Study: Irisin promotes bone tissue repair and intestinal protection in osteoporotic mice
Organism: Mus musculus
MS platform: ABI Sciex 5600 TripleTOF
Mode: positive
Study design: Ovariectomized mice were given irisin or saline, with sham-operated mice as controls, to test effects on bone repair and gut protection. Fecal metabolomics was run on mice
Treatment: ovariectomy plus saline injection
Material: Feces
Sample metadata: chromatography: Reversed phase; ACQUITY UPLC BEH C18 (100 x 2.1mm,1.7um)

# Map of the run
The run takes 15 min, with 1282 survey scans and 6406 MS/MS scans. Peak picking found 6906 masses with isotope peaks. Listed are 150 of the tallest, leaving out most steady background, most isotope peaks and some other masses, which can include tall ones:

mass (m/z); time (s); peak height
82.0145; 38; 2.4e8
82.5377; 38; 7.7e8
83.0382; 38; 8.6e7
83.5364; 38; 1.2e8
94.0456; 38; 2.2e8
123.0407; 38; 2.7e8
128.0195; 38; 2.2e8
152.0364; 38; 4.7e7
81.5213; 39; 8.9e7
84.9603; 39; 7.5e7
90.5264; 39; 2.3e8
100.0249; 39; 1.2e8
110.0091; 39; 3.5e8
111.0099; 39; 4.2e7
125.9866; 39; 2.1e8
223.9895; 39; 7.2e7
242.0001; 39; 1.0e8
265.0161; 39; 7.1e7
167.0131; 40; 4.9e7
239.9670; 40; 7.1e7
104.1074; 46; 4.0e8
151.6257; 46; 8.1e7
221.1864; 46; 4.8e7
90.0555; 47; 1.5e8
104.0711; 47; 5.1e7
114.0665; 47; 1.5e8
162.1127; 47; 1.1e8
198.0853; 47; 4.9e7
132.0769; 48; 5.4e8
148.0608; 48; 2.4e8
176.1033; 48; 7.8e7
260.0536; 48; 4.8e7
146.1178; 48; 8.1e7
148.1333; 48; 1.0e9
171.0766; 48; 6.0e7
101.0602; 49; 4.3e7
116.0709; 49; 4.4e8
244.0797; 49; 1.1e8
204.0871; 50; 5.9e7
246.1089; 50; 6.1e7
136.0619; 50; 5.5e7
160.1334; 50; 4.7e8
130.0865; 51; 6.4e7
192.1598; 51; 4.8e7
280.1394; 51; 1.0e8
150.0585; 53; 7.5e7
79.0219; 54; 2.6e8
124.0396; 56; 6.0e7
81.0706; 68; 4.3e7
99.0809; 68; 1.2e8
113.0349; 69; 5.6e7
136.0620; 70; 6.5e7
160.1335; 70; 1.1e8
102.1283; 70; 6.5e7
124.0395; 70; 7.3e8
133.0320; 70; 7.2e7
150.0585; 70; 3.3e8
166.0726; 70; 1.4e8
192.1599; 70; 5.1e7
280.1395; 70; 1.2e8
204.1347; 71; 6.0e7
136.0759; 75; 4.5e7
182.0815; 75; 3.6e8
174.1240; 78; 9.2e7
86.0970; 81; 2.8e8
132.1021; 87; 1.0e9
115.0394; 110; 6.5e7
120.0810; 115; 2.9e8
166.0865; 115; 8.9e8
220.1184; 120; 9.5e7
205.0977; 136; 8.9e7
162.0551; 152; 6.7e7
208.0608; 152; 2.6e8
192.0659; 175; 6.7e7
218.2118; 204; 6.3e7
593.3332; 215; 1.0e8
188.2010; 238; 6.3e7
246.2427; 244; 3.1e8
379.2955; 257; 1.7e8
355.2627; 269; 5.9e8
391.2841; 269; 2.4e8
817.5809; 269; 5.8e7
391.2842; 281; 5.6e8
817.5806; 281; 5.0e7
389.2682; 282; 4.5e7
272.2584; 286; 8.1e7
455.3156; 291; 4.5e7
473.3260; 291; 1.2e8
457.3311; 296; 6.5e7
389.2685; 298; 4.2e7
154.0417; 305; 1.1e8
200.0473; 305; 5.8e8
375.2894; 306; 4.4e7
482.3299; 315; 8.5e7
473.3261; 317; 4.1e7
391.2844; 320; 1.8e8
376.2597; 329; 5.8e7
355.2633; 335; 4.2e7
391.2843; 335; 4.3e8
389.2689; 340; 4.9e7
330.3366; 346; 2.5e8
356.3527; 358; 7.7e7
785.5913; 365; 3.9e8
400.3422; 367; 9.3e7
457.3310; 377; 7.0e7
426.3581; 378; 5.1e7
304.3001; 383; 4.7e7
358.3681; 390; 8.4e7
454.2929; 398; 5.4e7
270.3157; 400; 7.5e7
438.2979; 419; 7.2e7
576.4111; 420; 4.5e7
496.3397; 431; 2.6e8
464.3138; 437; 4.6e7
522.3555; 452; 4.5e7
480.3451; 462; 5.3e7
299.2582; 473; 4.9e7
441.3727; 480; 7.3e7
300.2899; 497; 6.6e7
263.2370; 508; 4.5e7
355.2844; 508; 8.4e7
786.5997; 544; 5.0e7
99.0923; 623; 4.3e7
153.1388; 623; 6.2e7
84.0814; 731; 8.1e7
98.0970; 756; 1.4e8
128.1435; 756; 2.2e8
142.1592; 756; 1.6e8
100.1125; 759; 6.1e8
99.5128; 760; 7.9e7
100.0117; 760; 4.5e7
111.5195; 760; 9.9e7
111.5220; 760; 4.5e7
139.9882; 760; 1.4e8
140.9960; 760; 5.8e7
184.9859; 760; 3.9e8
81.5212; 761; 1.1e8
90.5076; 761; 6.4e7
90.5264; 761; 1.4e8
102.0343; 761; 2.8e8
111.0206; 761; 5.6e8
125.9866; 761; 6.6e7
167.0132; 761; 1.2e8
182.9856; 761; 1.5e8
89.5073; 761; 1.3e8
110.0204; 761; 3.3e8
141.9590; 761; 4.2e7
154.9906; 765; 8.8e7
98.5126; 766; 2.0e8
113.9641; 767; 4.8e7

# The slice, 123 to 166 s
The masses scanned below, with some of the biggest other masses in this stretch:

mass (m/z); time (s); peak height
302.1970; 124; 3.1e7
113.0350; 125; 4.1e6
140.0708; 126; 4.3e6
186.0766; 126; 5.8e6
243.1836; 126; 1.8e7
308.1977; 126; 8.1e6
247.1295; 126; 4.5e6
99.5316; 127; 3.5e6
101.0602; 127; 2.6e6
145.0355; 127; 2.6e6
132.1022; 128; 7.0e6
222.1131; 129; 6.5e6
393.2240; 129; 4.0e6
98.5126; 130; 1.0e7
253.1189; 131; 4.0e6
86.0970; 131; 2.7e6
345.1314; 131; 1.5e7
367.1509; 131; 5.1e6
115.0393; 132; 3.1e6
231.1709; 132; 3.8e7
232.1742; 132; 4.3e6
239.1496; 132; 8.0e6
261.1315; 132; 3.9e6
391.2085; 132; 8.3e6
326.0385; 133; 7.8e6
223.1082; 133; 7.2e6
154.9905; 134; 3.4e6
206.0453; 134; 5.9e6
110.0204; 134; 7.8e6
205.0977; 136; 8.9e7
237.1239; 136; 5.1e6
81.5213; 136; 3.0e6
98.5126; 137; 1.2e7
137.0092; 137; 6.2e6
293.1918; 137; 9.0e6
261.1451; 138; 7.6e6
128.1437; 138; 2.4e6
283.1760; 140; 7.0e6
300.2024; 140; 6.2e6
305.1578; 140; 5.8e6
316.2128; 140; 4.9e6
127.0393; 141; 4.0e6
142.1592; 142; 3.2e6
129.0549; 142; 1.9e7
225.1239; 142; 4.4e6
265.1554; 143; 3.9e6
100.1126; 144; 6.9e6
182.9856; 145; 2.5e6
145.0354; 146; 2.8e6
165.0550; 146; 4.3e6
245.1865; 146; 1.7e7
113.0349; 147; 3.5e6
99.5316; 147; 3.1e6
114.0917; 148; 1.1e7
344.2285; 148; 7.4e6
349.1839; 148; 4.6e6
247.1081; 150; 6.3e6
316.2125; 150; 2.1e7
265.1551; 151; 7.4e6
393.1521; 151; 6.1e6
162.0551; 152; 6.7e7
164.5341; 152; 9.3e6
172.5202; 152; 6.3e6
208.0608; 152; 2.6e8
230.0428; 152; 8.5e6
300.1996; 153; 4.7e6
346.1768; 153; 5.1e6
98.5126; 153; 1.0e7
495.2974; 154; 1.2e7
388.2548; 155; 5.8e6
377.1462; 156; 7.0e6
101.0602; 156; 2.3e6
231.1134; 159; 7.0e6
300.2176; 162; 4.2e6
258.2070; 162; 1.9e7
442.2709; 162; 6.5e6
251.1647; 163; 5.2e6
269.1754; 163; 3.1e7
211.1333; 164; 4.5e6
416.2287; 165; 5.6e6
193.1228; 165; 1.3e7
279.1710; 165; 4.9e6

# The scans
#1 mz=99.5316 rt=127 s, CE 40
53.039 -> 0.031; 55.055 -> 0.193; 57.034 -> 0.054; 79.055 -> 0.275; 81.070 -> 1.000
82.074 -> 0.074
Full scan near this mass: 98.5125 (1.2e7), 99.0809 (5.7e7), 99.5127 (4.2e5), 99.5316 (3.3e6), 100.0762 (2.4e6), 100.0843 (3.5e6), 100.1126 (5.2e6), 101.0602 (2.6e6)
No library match. Formula: undetermined. The spectrum may be mixed.

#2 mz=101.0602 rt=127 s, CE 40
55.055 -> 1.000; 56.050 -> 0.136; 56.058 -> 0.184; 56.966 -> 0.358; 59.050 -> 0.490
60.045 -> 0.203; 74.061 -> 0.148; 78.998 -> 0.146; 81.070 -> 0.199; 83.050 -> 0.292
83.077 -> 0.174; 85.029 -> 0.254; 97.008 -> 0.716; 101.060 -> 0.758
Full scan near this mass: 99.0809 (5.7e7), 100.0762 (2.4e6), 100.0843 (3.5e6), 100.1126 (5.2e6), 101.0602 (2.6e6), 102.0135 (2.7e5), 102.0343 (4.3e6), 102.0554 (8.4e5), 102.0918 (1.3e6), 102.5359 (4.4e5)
C5H9O2+; most likely C5H8O2 as [M+H]+. No structure assigned.

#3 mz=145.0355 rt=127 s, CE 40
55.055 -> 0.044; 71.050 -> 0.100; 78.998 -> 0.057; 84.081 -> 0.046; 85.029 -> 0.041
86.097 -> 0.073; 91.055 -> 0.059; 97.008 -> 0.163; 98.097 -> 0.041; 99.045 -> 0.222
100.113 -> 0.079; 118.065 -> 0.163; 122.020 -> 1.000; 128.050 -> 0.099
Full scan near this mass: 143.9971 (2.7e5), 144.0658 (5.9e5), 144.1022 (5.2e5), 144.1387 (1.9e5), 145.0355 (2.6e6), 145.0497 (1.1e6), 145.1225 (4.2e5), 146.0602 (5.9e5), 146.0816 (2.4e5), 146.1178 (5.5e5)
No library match. Formula: undetermined. Fragments with one fitting formula: 99.045 C5H7O2+.

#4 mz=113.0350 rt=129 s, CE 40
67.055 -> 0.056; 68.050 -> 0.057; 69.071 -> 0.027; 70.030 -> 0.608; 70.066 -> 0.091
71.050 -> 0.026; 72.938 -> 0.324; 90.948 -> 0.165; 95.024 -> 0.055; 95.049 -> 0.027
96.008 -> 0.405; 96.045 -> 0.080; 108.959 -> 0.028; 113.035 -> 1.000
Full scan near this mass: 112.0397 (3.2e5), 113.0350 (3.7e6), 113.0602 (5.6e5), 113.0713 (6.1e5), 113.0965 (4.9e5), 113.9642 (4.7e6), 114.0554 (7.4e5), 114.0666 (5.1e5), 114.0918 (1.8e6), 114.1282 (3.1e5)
[M+H]+ of C4H4N2O2; best candidate, uncertain: Uracil, O=c1cc[nH]c(=O)[nH]1.
Candidates for C4H4N2O2 [M+H]+, with the chance of each:
- 61% Uracil, O=c1cc[nH]c(=O)[nH]1
- 39% other
Annotated peaks:
- 70.030 C3H4NO+ (loss of HNCO)
- 95.024 C4H3N2O+ (loss of H2O)
- 96.008 C4H2NO2+ (loss of NH3)
- 113.035 C4H5N2O2+ precursor

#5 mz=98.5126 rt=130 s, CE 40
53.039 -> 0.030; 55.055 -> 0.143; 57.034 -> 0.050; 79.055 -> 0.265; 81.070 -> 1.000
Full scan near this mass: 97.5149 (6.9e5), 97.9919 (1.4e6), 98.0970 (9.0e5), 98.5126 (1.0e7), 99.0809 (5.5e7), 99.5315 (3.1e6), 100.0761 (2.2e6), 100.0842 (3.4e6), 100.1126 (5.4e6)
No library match. Formula: undetermined. The spectrum may be mixed.

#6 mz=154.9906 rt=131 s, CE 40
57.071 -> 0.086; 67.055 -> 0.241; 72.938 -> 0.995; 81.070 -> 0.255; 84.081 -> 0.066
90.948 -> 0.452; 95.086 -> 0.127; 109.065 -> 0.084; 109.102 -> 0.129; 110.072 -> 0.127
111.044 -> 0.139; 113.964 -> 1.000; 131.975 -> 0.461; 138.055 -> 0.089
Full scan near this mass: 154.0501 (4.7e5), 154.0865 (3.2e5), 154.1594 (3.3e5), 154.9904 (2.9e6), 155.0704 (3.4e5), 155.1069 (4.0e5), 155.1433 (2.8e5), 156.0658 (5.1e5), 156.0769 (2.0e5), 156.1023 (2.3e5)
Reads as iron adduct ion (FeC4H7N2O+).

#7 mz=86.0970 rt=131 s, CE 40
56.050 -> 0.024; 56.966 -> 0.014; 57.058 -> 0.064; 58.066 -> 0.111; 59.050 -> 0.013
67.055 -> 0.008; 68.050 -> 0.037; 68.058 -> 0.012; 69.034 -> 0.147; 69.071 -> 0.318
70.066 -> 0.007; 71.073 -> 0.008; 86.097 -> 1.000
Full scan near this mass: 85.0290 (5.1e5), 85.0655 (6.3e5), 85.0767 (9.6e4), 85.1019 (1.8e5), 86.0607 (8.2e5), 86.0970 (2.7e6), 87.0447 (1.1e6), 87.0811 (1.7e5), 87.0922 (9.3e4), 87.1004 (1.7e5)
C5H12N+; most likely C5H11N as [M+H]+. No structure assigned.
Candidates for C5H11N [M+H]+, with the chance of each:
- 16% Piperidine, C1CCNCC1
- 4% pentan-2-imine, CCCC(C)=N
- 3% 2-Methylpyrrolidine, CC1CCCN1
- 77% other
Annotated peaks:
- 56.050 C3H6N+ (loss of C2H6)
- 58.066 C3H8N+ (loss of C2H4)
- 69.071 C5H9+ (loss of NH3)
- 86.097 C5H12N+ precursor

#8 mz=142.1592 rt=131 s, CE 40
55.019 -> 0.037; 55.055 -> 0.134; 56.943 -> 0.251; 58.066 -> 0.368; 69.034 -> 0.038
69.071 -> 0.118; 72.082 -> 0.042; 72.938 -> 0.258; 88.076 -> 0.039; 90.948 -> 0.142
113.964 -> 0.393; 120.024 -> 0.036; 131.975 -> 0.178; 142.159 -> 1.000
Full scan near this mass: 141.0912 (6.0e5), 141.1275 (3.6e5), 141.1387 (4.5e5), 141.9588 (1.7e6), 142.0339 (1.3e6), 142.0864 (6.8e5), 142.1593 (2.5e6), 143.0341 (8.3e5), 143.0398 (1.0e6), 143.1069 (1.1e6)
Composition C9H20N+; not identified further. The spectrum may be mixed.

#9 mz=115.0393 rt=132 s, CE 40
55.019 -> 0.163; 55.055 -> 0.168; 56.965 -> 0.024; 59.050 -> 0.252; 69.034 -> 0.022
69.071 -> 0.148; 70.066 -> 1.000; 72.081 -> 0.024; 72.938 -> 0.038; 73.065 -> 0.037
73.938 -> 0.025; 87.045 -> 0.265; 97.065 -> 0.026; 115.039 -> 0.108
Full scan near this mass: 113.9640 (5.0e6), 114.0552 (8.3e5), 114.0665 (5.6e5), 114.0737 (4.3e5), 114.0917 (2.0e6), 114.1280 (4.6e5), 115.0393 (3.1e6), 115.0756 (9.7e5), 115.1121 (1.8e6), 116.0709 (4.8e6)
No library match. Formula: undetermined. Fragments with one fitting formula: 87.045 C4H7O2+, 59.050 C3H7O+, 55.055 C4H7+, 55.019 C3H3O+. The spectrum may be mixed.

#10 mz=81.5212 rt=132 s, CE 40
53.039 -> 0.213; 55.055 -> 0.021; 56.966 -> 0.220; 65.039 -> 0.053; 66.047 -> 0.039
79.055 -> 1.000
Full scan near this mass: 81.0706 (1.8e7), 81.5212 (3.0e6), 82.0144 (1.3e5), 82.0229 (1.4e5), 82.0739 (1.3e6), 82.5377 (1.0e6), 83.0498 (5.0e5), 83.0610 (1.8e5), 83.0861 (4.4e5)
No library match. Formula: undetermined. The spectrum may be mixed.

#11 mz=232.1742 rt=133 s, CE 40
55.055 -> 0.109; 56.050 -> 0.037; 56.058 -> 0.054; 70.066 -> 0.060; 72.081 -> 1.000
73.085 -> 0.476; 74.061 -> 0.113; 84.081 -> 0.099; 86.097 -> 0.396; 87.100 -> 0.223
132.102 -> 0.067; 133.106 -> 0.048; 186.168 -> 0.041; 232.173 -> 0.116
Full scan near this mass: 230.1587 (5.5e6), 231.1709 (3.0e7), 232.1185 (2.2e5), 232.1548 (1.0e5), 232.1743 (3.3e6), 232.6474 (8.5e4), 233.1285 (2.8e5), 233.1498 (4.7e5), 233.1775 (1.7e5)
[M+H]+ of C11H22N2O3; a weak lead is ValylIsoleucine, CCC(C)C(NC(=O)C(N)C(C)C)C(=O)O or something close to it. Class: Carboxylic acids and derivatives. What was isolated is the M+1 isotope of that ion.

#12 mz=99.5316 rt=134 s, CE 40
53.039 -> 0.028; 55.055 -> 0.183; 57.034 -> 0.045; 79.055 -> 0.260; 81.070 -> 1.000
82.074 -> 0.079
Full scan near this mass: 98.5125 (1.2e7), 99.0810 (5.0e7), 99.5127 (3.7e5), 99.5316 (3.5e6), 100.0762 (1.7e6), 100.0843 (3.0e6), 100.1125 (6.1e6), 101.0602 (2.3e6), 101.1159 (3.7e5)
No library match. Formula: undetermined. The spectrum may be mixed.

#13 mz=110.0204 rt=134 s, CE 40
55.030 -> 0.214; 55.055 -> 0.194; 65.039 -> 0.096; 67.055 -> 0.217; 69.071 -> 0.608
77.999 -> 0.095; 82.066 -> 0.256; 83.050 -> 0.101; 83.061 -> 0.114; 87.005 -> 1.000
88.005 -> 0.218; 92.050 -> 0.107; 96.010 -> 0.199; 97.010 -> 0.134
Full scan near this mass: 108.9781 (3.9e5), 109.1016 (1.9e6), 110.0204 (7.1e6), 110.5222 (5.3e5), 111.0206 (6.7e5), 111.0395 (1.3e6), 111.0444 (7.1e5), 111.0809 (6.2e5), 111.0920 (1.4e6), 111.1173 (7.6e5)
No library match. Formula: undetermined. Fragments with one fitting formula: 65.039 C5H5+.

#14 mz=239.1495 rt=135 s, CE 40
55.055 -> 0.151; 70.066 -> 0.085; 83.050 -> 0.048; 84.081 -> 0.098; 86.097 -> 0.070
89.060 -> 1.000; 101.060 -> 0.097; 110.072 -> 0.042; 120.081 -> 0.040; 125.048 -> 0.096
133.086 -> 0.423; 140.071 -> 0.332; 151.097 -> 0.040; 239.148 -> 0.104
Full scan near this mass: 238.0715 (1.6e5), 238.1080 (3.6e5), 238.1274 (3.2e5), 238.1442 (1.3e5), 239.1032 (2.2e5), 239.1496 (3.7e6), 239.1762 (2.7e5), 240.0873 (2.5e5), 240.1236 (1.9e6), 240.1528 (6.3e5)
C10H23O6+; most likely C10H22O6 as [M+H]+. No structure assigned.
Candidates for C10H22O6 [M+H]+, with the chance of each:
- 47% pentaethylene glycol, OCCOCCOCCOCCOCCO
- 3% 4-[2-[2-(2-hydroxyethoxy)ethoxy]ethoxy]butane-1,3-diol, OCCOCCOCCOCC(O)CCO
- 50% other
Annotated peaks:
- 55.055 C4H7+
- 83.050 C5H7O+
- 89.060 C4H9O2+ (loss of C6H14O4)
- 101.060 C5H9O2+
- 133.086 C6H13O3+ (loss of C4H10O3)
- 151.097 C6H15O4+ (loss of C4H8O2)
- 239.148 C10H23O6+ precursor

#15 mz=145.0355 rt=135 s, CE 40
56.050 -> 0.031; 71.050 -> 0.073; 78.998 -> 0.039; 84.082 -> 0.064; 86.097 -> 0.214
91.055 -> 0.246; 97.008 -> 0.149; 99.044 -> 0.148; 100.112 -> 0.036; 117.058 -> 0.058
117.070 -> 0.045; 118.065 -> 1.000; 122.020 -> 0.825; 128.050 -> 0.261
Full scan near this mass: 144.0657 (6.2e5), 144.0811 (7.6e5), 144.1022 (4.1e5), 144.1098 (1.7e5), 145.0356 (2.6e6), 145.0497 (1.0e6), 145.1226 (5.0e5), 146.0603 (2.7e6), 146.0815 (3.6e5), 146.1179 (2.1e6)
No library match. Formula: undetermined. Fragments with one fitting formula: 99.044 C5H7O2+.

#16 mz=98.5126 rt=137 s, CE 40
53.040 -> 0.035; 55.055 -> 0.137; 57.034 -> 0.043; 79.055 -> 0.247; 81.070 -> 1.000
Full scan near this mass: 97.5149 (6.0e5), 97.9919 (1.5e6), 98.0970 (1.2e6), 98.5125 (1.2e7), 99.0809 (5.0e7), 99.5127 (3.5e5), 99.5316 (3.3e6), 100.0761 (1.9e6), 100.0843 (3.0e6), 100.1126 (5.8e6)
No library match. Formula: undetermined. The spectrum may be mixed.

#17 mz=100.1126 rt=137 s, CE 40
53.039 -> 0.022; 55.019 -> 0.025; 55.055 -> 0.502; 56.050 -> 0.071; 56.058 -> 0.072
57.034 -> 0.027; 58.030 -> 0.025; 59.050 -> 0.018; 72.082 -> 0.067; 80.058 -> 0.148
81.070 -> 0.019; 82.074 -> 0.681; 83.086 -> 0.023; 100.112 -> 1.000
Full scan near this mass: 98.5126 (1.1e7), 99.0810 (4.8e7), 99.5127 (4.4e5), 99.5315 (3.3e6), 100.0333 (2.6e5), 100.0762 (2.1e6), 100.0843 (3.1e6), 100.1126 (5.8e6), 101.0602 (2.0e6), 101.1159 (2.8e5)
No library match. Formula: undetermined. Neutral losses: C2H7N to 55.055. Fragments with one fitting formula: 72.082 C4H10N+, 56.050 C3H6N+, 55.055 C4H7+. The spectrum may be mixed.

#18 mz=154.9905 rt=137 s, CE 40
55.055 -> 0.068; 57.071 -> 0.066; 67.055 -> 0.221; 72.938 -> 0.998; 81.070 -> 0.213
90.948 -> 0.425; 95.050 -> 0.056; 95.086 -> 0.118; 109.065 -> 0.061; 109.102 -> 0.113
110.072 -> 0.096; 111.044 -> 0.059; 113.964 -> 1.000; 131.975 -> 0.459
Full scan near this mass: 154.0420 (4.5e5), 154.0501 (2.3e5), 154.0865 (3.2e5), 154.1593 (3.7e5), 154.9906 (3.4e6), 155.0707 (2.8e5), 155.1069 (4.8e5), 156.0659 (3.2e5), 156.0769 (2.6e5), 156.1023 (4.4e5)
Reads as iron adduct ion (FeC4H7N2O+).

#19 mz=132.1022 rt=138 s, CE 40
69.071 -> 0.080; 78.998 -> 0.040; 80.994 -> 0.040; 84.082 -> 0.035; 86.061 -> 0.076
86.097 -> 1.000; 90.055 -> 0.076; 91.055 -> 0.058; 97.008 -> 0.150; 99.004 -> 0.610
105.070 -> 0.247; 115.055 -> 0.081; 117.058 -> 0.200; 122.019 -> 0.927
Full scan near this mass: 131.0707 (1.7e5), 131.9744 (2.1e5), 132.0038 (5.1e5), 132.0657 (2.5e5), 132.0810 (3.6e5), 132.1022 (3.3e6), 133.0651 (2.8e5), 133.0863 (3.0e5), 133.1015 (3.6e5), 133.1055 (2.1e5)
C6H14NO2+; most likely C6H13NO2 as [M+H]+. No structure assigned. Much of the strong signal is not assigned to this ion.

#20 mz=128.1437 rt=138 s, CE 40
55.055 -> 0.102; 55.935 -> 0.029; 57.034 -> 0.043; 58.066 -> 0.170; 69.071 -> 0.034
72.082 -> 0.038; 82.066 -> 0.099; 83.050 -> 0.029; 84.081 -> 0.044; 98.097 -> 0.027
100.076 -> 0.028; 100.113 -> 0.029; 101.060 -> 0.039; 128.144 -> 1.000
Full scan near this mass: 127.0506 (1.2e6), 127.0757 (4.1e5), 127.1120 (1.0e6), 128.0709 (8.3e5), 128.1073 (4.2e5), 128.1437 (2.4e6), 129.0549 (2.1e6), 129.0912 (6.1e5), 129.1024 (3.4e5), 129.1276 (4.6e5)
Tentative composition C8H18N+. This spectrum alone may not be enough to confirm it.
Annotated peaks:
- 55.055 C4H7+ (loss of C4H11N)
- 58.066 C3H8N+ (loss of C5H10)
- 69.071 C5H9+ (loss of C3H9N)
- 72.082 C4H10N+ (loss of C4H8)
- 84.081 C5H10N+ (loss of C3H8)
- 98.097 C6H12N+ (loss of C2H6)
- 100.113 C6H14N+ (loss of C2H4)
- 128.144 C8H18N+ precursor

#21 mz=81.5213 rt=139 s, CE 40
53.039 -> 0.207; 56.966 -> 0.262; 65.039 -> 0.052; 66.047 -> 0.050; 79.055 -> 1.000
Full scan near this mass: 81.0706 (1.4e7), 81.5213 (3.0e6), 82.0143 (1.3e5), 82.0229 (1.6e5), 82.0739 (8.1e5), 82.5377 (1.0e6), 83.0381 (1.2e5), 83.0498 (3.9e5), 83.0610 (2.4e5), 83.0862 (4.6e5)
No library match. Formula: undetermined. The spectrum may be mixed.

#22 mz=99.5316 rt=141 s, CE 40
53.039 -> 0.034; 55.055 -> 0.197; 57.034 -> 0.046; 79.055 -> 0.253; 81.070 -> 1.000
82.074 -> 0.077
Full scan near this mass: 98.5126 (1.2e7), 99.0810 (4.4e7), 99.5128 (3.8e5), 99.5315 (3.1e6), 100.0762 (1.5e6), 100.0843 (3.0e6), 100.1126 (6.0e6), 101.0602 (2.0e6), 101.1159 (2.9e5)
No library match. Formula: undetermined. The spectrum may be mixed.

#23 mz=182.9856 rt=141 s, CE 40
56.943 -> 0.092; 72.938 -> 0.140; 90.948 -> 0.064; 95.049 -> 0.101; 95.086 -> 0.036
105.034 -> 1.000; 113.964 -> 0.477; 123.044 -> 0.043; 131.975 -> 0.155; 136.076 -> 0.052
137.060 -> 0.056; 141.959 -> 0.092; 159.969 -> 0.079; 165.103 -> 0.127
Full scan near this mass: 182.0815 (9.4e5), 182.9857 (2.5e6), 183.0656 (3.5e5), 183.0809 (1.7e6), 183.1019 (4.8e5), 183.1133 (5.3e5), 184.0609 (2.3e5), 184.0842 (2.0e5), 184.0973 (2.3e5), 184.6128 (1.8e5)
Reads as inorganic or metal-containing ion. The spectrum may be mixed.

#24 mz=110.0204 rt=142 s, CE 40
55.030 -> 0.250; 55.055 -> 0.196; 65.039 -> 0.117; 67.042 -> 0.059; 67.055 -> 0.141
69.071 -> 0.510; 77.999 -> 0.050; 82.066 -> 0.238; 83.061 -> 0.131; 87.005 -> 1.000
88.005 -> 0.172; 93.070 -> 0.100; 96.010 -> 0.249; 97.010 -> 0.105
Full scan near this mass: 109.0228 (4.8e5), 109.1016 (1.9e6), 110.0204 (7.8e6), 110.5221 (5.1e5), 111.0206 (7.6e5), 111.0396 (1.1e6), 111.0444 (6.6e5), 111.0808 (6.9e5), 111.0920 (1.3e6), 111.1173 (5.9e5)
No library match. Formula: undetermined. Fragments with one fitting formula: 65.039 C5H5+.

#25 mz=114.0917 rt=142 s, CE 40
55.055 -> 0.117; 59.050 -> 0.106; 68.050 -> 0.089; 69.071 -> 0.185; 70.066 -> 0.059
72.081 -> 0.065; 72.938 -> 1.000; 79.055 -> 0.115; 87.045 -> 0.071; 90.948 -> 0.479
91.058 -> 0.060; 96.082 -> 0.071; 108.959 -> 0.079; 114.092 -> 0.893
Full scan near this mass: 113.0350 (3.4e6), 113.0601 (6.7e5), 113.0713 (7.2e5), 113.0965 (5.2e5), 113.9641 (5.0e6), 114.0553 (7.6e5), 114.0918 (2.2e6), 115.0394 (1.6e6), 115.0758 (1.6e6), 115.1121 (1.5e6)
Composition C6H12NO+; not identified further. The spectrum may be mixed.

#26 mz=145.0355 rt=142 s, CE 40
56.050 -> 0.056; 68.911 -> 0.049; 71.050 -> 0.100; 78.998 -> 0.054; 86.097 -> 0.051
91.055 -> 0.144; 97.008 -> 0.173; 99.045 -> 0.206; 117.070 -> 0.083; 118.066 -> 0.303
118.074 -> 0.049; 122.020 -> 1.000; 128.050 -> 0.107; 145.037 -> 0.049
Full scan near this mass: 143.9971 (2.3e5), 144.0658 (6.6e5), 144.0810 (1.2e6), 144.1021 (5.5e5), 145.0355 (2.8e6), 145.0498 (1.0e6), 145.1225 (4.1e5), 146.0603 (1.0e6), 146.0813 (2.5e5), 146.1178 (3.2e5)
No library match. Formula: undetermined.

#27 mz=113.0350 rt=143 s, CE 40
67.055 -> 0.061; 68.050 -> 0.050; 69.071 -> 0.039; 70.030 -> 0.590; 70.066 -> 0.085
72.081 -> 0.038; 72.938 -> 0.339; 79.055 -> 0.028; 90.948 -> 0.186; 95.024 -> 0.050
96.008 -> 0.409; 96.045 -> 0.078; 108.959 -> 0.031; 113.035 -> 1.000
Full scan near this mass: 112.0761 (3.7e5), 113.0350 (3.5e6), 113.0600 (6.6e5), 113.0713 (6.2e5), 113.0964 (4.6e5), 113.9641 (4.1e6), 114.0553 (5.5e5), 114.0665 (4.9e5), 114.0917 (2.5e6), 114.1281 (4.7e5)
[M+H]+ of C4H4N2O2; best candidate, uncertain: Uracil, O=c1cc[nH]c(=O)[nH]1.
Candidates for C4H4N2O2 [M+H]+, with the chance of each:
- 61% Uracil, O=c1cc[nH]c(=O)[nH]1
- 39% other
Annotated peaks:
- 70.030 C3H4NO+ (loss of HNCO)
- 95.024 C4H3N2O+ (loss of H2O)
- 96.008 C4H2NO2+ (loss of NH3)
- 113.035 C4H5N2O2+ precursor

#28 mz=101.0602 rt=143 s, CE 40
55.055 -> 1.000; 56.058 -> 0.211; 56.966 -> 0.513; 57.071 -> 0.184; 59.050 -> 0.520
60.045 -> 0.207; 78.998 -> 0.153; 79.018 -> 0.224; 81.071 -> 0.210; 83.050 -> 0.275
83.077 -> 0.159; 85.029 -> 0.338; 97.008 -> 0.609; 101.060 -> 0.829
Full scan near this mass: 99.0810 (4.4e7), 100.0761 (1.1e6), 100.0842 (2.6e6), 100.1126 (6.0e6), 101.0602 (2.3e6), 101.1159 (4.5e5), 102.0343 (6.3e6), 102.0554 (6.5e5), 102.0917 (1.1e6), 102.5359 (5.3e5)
Tentative composition C5H9O2+. A better scan would help confirm this.

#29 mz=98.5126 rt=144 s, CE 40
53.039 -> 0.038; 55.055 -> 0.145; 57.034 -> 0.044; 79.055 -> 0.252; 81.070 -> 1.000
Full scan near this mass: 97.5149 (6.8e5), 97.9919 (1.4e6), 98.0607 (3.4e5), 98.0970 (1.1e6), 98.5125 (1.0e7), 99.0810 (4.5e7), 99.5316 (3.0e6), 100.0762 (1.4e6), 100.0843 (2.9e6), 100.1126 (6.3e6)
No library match. Formula: undetermined. The spectrum may be mixed.

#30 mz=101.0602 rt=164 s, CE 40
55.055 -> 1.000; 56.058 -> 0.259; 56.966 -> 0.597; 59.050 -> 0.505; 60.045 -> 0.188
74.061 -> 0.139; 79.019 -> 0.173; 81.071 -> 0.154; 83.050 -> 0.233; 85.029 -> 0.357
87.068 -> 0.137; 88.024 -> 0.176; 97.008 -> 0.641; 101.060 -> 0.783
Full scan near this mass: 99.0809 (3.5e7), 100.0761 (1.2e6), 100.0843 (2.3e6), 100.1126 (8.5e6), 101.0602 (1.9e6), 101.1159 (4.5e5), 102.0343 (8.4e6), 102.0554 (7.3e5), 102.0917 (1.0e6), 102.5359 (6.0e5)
C5H9O2+; most likely C5H8O2 as [M+H]+. No structure assigned.

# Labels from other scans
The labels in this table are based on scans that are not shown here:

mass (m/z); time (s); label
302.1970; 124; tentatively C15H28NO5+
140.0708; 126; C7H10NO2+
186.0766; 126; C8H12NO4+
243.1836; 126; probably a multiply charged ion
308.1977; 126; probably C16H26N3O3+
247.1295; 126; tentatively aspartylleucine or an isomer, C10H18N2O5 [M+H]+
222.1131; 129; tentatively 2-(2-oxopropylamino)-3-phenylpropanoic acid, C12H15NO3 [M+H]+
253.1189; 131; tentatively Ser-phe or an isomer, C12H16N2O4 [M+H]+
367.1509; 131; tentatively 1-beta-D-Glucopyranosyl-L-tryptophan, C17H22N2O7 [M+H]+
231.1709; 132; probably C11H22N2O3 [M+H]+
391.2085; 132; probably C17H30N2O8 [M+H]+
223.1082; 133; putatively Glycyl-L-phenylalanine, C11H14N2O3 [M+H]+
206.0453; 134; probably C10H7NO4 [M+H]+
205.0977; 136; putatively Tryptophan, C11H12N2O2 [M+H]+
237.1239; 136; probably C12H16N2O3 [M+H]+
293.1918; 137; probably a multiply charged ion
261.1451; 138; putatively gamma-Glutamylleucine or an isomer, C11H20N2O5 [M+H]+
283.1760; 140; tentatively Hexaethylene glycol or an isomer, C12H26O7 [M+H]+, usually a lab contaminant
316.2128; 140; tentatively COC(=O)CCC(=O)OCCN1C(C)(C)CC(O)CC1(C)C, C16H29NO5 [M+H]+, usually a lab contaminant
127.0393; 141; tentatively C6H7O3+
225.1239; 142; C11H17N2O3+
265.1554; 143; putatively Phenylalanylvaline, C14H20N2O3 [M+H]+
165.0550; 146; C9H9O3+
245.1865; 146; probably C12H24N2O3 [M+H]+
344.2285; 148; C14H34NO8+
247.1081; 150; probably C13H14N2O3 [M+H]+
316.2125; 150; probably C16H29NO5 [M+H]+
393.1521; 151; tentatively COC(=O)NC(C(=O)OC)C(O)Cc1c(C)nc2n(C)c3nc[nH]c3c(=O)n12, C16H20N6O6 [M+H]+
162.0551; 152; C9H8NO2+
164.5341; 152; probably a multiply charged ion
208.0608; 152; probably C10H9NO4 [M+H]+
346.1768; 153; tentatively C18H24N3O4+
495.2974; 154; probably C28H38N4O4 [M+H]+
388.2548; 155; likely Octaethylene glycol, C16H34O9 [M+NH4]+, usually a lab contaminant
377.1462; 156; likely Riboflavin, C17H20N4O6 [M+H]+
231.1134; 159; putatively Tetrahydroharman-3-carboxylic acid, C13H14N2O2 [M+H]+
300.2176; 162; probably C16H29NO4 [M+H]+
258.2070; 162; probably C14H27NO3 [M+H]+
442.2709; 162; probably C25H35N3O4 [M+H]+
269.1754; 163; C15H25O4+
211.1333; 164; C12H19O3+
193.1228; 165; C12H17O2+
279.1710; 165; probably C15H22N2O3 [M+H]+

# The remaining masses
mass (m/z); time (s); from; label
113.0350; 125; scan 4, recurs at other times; tentatively Uracil, C4H4N2O2 [M+H]+ (perhaps background, or a peak's tail)
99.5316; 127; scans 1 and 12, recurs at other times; not assigned (perhaps background, or a peak's tail)
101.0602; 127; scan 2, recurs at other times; probably C5H8O2 [M+H]+ (perhaps background, or a peak's tail)
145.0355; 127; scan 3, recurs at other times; not assigned (perhaps background, or a peak's tail)
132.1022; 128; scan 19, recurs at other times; probably C6H13NO2 [M+H]+ (the spectrum may be mixed) (perhaps background, or a peak's tail)
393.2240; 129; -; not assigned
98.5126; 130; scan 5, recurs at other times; not assigned (perhaps background, or a peak's tail)
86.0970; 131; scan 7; probably C5H11N [M+H]+
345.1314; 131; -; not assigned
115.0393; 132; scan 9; not assigned
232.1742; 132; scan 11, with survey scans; probably an isotope peak of 231.1709
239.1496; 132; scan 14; probably C10H22O6 [M+H]+
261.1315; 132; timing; probably [M+Na]+ of the molecule that gives 239.1496 (C10H22O6)
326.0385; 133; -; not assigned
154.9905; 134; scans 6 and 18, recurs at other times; probably an iron adduct ion (perhaps background, or a peak's tail)
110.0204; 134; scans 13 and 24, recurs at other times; not assigned (perhaps background, or a peak's tail)
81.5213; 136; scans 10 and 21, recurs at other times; not assigned (perhaps background, or a peak's tail)
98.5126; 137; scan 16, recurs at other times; not assigned (perhaps background, or a peak's tail)
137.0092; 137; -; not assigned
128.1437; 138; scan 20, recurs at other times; tentatively C8H18N+ (perhaps background, or a peak's tail)
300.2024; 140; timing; probably [M+NH4]+ of the molecule that gives 283.1760 (tentatively Hexaethylene glycol or an isomer), usually a lab contaminant
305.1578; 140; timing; probably [M+Na]+ of the molecule that gives 283.1760 (tentatively Hexaethylene glycol or an isomer), usually a lab contaminant
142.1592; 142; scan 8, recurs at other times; probably C9H20N+ (the spectrum may be mixed) (perhaps background, or a peak's tail)
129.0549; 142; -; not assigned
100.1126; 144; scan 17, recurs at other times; not assigned (perhaps background, or a peak's tail)
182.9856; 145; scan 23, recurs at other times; probably an inorganic or metal-containing ion (perhaps background, or a peak's tail)
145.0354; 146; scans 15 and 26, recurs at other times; not assigned (perhaps background, or a peak's tail)
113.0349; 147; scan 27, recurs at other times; tentatively Uracil, C4H4N2O2 [M+H]+ (perhaps background, or a peak's tail)
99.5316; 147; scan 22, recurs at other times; not assigned (perhaps background, or a peak's tail)
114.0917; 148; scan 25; probably C6H12NO+ (the spectrum may be mixed)
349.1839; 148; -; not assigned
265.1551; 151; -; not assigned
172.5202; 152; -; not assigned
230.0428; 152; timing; probably [M+Na]+ of the molecule that gives 208.0608 (C10H9NO4)
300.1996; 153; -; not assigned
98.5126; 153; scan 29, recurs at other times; not assigned (perhaps background, or a peak's tail)
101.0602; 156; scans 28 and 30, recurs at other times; probably C5H8O2 [M+H]+ (perhaps background, or a peak's tail)
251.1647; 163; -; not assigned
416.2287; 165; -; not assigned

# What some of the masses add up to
- At 132 s, 2 masses probably come from one molecule, C10H22O6: 239.1496 [M+H]+ and 261.1315 [M+Na]+.
- At 140 s, 3 masses probably come from one molecule, tentatively Hexaethylene glycol or an isomer (C12H26O7), usually a lab contaminant: 283.1760 [M+H]+, 305.1578 [M+Na]+ and 300.2024 [M+NH4]+.
- At 152 s, 2 masses probably come from one molecule, C10H9NO4: 208.0608 [M+H]+ and 230.0428 [M+Na]+.